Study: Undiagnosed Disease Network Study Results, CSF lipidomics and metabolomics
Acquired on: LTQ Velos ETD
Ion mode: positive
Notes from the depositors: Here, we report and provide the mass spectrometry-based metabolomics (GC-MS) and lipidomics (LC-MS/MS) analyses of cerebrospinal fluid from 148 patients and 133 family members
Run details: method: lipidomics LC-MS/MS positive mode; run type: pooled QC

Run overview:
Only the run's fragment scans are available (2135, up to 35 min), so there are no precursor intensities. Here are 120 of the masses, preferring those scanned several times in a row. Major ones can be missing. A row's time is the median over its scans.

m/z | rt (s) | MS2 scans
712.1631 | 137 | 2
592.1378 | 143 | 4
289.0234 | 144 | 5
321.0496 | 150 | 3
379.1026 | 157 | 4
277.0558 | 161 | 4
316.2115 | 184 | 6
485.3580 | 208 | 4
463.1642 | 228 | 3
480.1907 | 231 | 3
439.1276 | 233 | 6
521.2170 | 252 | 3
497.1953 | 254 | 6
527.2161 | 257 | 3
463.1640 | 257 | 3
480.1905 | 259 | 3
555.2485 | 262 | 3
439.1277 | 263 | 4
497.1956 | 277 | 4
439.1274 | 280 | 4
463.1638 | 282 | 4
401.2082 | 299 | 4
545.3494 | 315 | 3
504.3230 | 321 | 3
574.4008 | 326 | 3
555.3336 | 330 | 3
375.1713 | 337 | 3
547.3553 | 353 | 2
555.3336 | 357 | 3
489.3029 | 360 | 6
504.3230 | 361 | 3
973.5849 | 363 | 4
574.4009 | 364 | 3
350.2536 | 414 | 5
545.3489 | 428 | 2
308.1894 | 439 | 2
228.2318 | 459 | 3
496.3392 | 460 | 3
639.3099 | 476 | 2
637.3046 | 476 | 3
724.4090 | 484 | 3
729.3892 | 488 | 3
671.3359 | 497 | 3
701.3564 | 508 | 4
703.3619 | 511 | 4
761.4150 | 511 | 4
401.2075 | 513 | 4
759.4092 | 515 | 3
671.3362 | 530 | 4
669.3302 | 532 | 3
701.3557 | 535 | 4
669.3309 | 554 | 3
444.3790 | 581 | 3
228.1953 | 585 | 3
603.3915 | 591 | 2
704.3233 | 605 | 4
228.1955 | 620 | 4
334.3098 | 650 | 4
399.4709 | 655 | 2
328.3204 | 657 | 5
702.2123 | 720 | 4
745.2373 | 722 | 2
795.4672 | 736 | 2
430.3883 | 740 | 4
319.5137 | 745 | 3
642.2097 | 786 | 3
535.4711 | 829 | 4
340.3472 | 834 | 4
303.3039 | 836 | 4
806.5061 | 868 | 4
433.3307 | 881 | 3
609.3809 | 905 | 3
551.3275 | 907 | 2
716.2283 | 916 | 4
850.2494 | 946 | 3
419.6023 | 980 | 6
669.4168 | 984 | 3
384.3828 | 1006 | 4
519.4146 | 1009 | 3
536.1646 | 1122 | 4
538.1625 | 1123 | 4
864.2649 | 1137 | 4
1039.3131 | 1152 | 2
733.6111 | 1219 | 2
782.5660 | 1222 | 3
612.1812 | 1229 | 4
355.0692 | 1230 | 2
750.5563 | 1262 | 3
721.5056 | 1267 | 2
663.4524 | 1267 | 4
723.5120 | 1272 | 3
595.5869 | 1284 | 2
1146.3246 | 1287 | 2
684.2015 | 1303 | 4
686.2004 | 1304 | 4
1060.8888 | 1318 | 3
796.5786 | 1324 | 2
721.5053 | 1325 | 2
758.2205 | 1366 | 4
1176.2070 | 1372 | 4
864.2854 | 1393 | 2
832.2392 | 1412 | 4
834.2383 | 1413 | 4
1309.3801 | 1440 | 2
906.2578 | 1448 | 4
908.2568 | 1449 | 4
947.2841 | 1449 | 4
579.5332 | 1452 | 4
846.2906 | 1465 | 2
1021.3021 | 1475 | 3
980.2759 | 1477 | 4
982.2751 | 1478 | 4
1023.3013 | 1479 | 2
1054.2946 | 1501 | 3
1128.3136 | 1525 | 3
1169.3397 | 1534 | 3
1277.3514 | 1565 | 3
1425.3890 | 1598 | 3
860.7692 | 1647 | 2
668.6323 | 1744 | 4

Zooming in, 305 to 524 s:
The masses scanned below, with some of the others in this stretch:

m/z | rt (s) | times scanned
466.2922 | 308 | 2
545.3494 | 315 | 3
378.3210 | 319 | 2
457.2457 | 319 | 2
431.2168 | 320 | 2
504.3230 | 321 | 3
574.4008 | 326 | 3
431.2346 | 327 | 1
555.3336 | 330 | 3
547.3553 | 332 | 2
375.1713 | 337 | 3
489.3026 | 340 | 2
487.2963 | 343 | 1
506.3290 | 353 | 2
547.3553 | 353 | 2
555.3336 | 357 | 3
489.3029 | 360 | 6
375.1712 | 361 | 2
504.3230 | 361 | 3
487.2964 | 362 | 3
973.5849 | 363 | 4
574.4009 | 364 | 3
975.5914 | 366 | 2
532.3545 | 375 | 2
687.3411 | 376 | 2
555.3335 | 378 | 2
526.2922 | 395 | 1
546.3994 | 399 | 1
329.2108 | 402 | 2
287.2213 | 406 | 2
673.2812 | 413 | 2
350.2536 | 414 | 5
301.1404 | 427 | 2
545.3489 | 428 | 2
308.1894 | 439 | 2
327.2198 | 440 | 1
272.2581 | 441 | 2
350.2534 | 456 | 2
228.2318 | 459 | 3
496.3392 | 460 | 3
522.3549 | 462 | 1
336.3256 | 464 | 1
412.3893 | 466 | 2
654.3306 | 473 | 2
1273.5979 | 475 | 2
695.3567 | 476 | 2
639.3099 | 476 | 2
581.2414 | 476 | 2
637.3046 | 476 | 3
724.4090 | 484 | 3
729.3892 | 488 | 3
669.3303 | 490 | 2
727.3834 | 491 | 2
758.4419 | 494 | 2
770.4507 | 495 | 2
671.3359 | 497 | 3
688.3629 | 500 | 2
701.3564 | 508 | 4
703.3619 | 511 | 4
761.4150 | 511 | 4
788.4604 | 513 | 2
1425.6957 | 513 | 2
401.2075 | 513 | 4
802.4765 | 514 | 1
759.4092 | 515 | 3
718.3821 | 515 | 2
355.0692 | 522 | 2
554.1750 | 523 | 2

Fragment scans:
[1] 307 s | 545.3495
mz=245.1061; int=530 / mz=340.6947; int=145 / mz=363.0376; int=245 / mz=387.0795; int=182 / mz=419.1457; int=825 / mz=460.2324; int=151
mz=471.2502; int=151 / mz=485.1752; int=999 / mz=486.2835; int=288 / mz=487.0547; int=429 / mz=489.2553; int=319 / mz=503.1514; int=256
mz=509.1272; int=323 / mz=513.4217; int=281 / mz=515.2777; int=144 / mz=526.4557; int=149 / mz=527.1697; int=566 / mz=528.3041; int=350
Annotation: Best ion formula, uncertain: C31H50N2O4P+. This ion alone may not settle the call. Much of the strong signal is not assigned to this ion.

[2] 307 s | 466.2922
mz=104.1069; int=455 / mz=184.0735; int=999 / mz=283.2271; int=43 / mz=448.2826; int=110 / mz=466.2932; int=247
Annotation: [M+H]+ of LPC 14:1, C22H44NO7P (rule-based lipid annotation). Double-bond position and branching are not determined.
Peak formulas, by exact mass: m/z 466.2932 C22H45NO7P+ (precursor); m/z 448.2826 C22H43NO6P+ (loss of H2O); m/z 283.2271 C17H31O3+; m/z 184.0735 C5H15NO4P+; m/z 104.1069 C5H14NO+

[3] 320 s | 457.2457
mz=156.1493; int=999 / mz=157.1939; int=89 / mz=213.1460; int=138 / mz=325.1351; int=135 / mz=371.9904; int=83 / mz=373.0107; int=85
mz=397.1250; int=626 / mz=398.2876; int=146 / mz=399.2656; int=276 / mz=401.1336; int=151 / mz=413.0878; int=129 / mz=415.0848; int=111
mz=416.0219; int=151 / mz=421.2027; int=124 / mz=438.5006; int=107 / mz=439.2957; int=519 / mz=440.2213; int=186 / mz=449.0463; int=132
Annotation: Mass differences fit NH3 to 440.2213. Fragments with one fitting formula: 156.1493 C8H18N3+.

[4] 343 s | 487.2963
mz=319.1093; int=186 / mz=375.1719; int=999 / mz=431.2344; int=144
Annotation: Tentatively CC(C)(C)c1cc2c(c(C(C)(C)C)c1)OP(=O)(O)Oc1c(cc(C(C)(C)C)cc1C(C)(C)C)C2 (C29H43O4P, [M+H]+). Likely class: Organic phosphoric acids and derivatives.
Peak formulas, by exact mass: m/z 431.2344 C25H36O4P+ (loss of C4H8); m/z 375.1719 C21H28O4P+; m/z 319.1093 C17H20O4P+
Candidates for C29H43O4P [M+H]+, with the chance of each: CC(C)(C)c1cc2c(c(C(C)(C)C)c1)OP(=O)(O)Oc1c(cc(C(C)(C)C)cc1C(C)(C)C)C2, p=54%; CC(C)(C)c1ccc2c(C(C)(C)C)c1Cc1c(C(C)(C)C)ccc(c1C(C)(C)C)OP(=O)(O)O2, p=4%; COP1(=O)Oc2c(cc(C(C)(C)C)cc2C(C)(C)C)-c2cc(C(C)(C)C)cc(C(C)(C)C)c2O1, p=4%; CC(C)(C)c1cc2c(c(C(C)(C)C)c1)Cc1c(cc(C(C)(C)C)cc1C(C)(C)C)OP(=O)(O)O2, p=4%; not listed, p=34%

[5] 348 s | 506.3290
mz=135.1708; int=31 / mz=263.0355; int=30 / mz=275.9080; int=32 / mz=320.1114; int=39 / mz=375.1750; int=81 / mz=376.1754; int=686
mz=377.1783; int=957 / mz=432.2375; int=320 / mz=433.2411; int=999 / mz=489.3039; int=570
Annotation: Best ion formula, uncertain: C29H47NO4P+. The selected precursor is its M+2 isotope peak.

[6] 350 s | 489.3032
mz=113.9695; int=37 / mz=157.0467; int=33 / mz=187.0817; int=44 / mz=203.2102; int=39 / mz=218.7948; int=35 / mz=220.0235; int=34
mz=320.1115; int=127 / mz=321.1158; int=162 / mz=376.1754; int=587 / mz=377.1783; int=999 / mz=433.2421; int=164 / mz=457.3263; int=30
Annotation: Best ion formula, uncertain: C29H44O4P+. The selected precursor is its M+2 isotope peak.

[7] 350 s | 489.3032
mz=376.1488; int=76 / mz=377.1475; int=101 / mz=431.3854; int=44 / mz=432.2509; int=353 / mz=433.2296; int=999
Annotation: Best ion formula, uncertain: C29H44O4P+. The selected precursor is its M+2 isotope peak.

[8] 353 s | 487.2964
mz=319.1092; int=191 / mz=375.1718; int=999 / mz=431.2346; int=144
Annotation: Tentatively CC(C)(C)c1cc2c(c(C(C)(C)C)c1)OP(=O)(O)Oc1c(cc(C(C)(C)C)cc1C(C)(C)C)C2 (C29H43O4P, [M+H]+). Likely class: Organic phosphoric acids and derivatives.
Peak formulas, by exact mass: m/z 431.2346 C25H36O4P+ (loss of C4H8); m/z 375.1718 C21H28O4P+; m/z 319.1092 C17H20O4P+
Candidates for C29H43O4P [M+H]+, with the chance of each: CC(C)(C)c1cc2c(c(C(C)(C)C)c1)OP(=O)(O)Oc1c(cc(C(C)(C)C)cc1C(C)(C)C)C2, p=54%; CC(C)(C)c1ccc2c(C(C)(C)C)c1Cc1c(C(C)(C)C)ccc(c1C(C)(C)C)OP(=O)(O)O2, p=4%; COP1(=O)Oc2c(cc(C(C)(C)C)cc2C(C)(C)C)-c2cc(C(C)(C)C)cc(C(C)(C)C)c2O1, p=4%; CC(C)(C)c1cc2c(c(C(C)(C)C)c1)Cc1c(cc(C(C)(C)C)cc1C(C)(C)C)OP(=O)(O)O2, p=4%; not listed, p=34%

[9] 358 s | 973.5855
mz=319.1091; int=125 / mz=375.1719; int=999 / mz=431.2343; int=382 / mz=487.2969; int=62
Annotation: Best ion formula, uncertain: C58H87O8P2+.
Peak formulas, by exact mass: m/z 487.2969 C29H44O4P+; m/z 431.2343 C25H36O4P+; m/z 375.1719 C21H28O4P+; m/z 319.1091 C17H20O4P+

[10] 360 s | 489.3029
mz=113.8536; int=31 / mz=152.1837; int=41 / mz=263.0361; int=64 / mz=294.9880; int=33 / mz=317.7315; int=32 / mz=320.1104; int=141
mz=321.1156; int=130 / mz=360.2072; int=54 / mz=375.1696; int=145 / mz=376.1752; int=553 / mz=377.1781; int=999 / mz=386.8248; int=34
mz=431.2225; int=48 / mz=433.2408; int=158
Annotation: Best ion formula, uncertain: C29H44O4P+. The selected precursor is its M+2 isotope peak.

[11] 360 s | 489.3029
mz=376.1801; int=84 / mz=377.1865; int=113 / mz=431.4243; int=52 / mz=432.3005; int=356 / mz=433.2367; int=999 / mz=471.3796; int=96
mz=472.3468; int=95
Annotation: Best ion formula, uncertain: C29H44O4P+. The selected precursor is its M+2 isotope peak.

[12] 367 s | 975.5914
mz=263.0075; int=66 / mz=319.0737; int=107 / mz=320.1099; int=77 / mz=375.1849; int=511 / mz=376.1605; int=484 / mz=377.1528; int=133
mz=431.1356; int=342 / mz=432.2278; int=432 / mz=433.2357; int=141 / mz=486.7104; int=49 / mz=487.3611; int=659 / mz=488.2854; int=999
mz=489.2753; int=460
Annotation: Best ion formula, uncertain: C58H87O8P2+. The selected precursor is its M+2 isotope peak.

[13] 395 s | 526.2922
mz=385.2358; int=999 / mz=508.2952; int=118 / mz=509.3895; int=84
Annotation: The ion is C27H45NO7P+. Likely class: Glycerophospholipids. A better scan would help confirm this.
Peak formulas, by exact mass: m/z 385.2358 C17H38O7P+

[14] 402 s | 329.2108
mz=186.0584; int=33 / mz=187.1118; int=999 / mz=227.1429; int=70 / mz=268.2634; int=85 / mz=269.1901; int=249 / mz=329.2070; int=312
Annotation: Ion C21H29O3+, likely [M+H]+ of C21H28O3; structure open. Likely class: Prenol lipids.
Peak formulas, by exact mass: m/z 269.1901 C19H25O+ (loss of C2H4O2); m/z 227.1429 C16H19O+; m/z 187.1118 C13H15O+
Candidates for C21H28O3 [M+H]+, with the chance of each: methyl 7-oxodehydroabietate, COC(=O)C1(C)CCCC2(C)c3ccc(C(C)C)cc3C(=O)CC12, p=49%; COC(=O)C1(C)CCCC2(C)c3cc(O)c(C(C)C)cc3C=CC12, p=14%; C=C(C)c1cc(O)cc2c1CCC1C(C)(C(=O)OC)CCCC21C, p=6%; not listed, p=31%

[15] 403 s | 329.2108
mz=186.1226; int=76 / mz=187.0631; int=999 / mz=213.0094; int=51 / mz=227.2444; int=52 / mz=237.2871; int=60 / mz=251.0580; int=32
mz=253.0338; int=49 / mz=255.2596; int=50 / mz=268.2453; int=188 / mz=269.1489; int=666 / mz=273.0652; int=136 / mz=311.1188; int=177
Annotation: The ion is C21H29O3+. A better scan would help confirm this. Much of the strong signal is not assigned to this ion.

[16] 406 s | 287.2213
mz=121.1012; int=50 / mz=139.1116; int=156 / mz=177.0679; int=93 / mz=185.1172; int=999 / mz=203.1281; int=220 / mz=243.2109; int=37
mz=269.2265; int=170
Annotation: Ion C16H31O4+, likely [M+H]+ of C16H30O4; structure open. Likely class: Fatty Acyls.
Peak formulas, by exact mass: m/z 203.1281 C10H19O4+ (loss of C6H12); m/z 185.1172 C10H17O3+; m/z 139.1116 C9H15O+; m/z 121.1012 C9H13+
Candidates for C16H30O4 [M+H]+, with the chance of each: Diisopropyl sebacate, CC(C)OC(=O)CCCCCCCCC(=O)OC(C)C, p=24%; not listed, p=76%

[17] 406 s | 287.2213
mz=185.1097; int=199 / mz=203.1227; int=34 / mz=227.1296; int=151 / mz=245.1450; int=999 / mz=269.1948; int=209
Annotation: The ion is C16H31O4+. A better scan would help confirm this. Much of the strong signal is not assigned to this ion.

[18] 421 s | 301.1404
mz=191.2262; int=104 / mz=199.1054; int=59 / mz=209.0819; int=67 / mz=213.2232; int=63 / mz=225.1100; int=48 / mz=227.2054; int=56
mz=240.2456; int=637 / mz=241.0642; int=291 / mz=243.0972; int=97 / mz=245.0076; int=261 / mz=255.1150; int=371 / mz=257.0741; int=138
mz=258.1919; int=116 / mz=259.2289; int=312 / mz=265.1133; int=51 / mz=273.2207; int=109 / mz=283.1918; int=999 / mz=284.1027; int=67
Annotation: The ion is C16H22NaO4+. This ion alone may not settle the call.

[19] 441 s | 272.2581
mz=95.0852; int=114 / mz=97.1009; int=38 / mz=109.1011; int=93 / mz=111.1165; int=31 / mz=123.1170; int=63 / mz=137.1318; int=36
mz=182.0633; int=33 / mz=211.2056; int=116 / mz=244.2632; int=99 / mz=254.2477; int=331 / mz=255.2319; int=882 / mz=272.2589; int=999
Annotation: Tentative: Myristoyl Ethanolamide (C16H33NO2, [M+H]+), CCCCCCCCCCCCCC(=O)NCCO, or a close isomer. Lipid shorthand: NAE 14:0. Branching and double-bond position are not determined by this spectrum. Class: Organic nitrogen compounds / Organonitrogen compounds.
Peak formulas, by exact mass: m/z 272.2589 C16H34NO2+ (precursor); m/z 255.2319 C16H31O2+ (loss of NH3); m/z 254.2477 C16H32NO+ (loss of H2O); m/z 211.2056 C14H27O+ (loss of C2H7NO); m/z 123.1170 C9H15+; m/z 111.1165 C8H15+; m/z 109.1011 C8H13+; m/z 97.1009 C7H13+; m/z 95.0852 C7H11+

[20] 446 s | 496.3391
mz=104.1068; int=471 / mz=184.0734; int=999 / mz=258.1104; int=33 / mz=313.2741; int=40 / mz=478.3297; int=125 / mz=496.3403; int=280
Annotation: Level 3: LPC 16:0 | C24H50NO7P | [M+H]+.
Peak formulas, by exact mass: m/z 496.3403 C24H51NO7P+ (precursor); m/z 478.3297 C24H49NO6P+ (loss of H2O); m/z 184.0734 C5H15NO4P+; m/z 104.1068 C5H14NO+

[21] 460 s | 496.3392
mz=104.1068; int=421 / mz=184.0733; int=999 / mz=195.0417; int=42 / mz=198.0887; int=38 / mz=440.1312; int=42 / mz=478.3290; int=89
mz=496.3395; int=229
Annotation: Fragments are those of a lysophosphatidylcholine. Mass fits LPC 16:0, C24H50NO7P, as [M+H]+.
Peak formulas, by exact mass: m/z 496.3395 C24H51NO7P+ (precursor); m/z 478.3290 C24H49NO6P+ (loss of H2O); m/z 195.0417 C6H12O5P+; m/z 184.0733 C5H15NO4P+; m/z 104.1068 C5H14NO+

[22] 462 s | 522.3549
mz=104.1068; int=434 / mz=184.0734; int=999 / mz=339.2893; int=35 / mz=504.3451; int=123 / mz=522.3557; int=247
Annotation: LPC 18:1, C26H52NO7P, [M+H]+; lysophosphatidylcholine by its class-specific fragments.
Peak formulas, by exact mass: m/z 522.3557 C26H53NO7P+ (precursor); m/z 504.3451 C26H51NO6P+ (loss of H2O); m/z 184.0734 C5H15NO4P+; m/z 104.1068 C5H14NO+

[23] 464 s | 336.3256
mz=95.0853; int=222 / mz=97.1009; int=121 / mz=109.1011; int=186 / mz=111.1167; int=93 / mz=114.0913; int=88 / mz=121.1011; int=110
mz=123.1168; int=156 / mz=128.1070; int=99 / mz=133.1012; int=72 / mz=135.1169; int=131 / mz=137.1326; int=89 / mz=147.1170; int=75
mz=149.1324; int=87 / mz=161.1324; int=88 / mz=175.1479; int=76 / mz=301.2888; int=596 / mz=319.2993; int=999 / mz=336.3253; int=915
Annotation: The ion is C22H42NO+.
Peak formulas, by exact mass: m/z 336.3253 C22H42NO+ (precursor); m/z 319.2993 C22H39O+ (loss of NH3); m/z 301.2888 C22H37+ (loss of H2O + NH3); m/z 175.1479 C13H19+; m/z 161.1324 C12H17+; m/z 149.1324 C11H17+; m/z 147.1170 C11H15+; m/z 137.1326 C10H17+; m/z 135.1169 C10H15+; m/z 133.1012 C10H13+; m/z 128.1070 C7H14NO+; m/z 123.1168 C9H15+; m/z 121.1011 C9H13+; m/z 114.0913 C6H12NO+; m/z 111.1167 C8H15+; m/z 109.1011 C8H13+; m/z 97.1009 C7H13+; m/z 95.0853 C7H11+

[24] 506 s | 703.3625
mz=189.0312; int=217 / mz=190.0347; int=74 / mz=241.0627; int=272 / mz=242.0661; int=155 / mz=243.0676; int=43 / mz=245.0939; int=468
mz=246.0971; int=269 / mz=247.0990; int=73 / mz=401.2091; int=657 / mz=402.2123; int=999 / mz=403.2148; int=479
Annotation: Best ion formula, uncertain: C35H59O10P2+. The selected precursor is its M+2 isotope peak.

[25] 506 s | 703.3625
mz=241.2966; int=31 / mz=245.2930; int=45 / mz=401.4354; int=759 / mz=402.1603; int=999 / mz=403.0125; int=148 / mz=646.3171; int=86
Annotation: Best ion formula, uncertain: C35H59O10P2+. The selected precursor is its M+2 isotope peak.

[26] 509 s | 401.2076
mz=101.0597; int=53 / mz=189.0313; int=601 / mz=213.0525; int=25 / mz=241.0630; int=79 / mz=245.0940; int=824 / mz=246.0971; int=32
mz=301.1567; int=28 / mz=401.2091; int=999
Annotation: Ranked ion formulas (unconfirmed): C20H34O6P+, score 0.65; C25H30NaO3+, score 0.20. Under C20H34O6P+: peaks explained: 245.0940 C11H18O4P+, 241.0630 C11H14O4P+, 189.0313 C7H10O4P+, 101.0597 C5H9O2+.

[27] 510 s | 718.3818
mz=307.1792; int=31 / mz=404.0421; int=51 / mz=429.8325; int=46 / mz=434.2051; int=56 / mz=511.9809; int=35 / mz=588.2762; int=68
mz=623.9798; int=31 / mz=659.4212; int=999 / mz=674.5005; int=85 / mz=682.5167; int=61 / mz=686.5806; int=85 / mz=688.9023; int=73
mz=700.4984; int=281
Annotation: Best ion formula, uncertain: C35H62NO10P2+. This ion alone may not settle the call.

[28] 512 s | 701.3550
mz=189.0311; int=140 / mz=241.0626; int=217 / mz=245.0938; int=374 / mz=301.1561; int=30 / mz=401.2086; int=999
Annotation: Best ion formula, uncertain: C35H59O10P2+.
Peak formulas, by exact mass: m/z 401.2086 C20H34O6P+; m/z 245.0938 C11H18O4P+; m/z 241.0626 C11H14O4P+; m/z 189.0311 C7H10O4P+

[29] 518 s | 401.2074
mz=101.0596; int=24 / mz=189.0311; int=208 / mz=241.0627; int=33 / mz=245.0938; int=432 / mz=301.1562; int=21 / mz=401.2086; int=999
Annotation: Ranked ion formulas (unconfirmed): C20H34O6P+, score 0.51. Under C20H34O6P+: peaks explained: 301.1562 C15H26O4P+, 245.0938 C11H18O4P+, 241.0627 C11H14O4P+, 189.0311 C7H10O4P+, 101.0596 C5H9O2+.

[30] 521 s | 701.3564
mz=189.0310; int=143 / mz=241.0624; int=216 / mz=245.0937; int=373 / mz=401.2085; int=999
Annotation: Best ion formula, uncertain: C35H59O10P2+.
Peak formulas, by exact mass: m/z 401.2085 C20H34O6P+; m/z 245.0937 C11H18O4P+; m/z 241.0624 C11H14O4P+; m/z 189.0310 C7H10O4P+

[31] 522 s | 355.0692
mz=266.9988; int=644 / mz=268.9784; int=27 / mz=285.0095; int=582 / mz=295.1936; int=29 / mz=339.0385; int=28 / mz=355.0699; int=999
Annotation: Reads as siloxane background ion.

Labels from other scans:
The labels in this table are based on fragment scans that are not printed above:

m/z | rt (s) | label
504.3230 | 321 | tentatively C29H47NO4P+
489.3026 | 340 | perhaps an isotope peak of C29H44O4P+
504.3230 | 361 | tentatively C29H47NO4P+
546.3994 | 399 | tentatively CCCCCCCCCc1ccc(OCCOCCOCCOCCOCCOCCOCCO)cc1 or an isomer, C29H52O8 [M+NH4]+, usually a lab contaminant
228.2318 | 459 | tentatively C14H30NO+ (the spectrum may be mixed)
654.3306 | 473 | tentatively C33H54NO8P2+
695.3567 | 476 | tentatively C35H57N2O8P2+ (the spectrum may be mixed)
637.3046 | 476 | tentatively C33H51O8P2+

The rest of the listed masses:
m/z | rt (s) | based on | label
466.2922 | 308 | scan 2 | LPC 14:1, C22H44NO7P [M+H]+
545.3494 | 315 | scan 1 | tentatively C31H50N2O4P+ (the spectrum may be mixed)
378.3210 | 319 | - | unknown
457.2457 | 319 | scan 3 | unknown
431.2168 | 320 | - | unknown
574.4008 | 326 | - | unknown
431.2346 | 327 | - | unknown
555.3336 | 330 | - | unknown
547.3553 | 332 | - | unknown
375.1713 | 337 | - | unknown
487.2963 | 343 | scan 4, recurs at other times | tentatively CC(C)(C)c1cc2c(c(C(C)(C)C)c1)OP(=O)(O)Oc1c(cc(C(C)(C)C)cc1C(C)(C)C)C2, C29H43O4P [M+H]+, usually a lab contaminant (perhaps background, or a peak's tail)
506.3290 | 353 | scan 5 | perhaps an isotope peak of C29H47NO4P+
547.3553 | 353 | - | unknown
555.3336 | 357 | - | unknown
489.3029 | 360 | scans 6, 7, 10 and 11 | perhaps an isotope peak of C29H44O4P+
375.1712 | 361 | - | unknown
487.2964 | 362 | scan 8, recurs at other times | tentatively CC(C)(C)c1cc2c(c(C(C)(C)C)c1)OP(=O)(O)Oc1c(cc(C(C)(C)C)cc1C(C)(C)C)C2, C29H43O4P [M+H]+, usually a lab contaminant (perhaps background, or a peak's tail)
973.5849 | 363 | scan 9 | tentatively C58H87O8P2+
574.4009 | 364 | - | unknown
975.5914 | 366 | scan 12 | perhaps an isotope peak of C58H87O8P2+
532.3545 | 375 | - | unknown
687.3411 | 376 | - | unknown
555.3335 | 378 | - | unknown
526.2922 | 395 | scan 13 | probably C27H45NO7P+
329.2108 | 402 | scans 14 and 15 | probably C21H28O3 [M+H]+
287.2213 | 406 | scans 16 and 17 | probably C16H30O4 [M+H]+
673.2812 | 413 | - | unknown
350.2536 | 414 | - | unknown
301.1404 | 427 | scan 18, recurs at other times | probably C16H22NaO4+ (perhaps background, or a peak's tail)
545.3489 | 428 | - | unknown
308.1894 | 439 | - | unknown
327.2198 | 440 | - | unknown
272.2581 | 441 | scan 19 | tentatively Myristoyl Ethanolamide or an isomer, C16H33NO2 [M+H]+
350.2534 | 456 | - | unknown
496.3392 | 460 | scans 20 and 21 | LPC 16:0, C24H50NO7P [M+H]+
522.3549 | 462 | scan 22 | LPC 18:1, C26H52NO7P [M+H]+
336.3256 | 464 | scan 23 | C22H42NO+
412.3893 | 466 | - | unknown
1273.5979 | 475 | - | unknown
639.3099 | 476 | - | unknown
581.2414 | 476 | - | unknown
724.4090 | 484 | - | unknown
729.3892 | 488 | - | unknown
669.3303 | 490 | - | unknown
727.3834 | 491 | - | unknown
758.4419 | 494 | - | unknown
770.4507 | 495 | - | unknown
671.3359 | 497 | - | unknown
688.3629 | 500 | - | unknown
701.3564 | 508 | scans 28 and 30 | tentatively C35H59O10P2+
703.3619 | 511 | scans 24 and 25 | perhaps an isotope peak of C35H59O10P2+
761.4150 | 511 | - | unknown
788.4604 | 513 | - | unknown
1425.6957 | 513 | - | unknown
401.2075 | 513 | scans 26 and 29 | unknown
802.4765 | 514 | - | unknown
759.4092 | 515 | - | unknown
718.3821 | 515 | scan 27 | tentatively C35H62NO10P2+
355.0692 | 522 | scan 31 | probably a siloxane background ion
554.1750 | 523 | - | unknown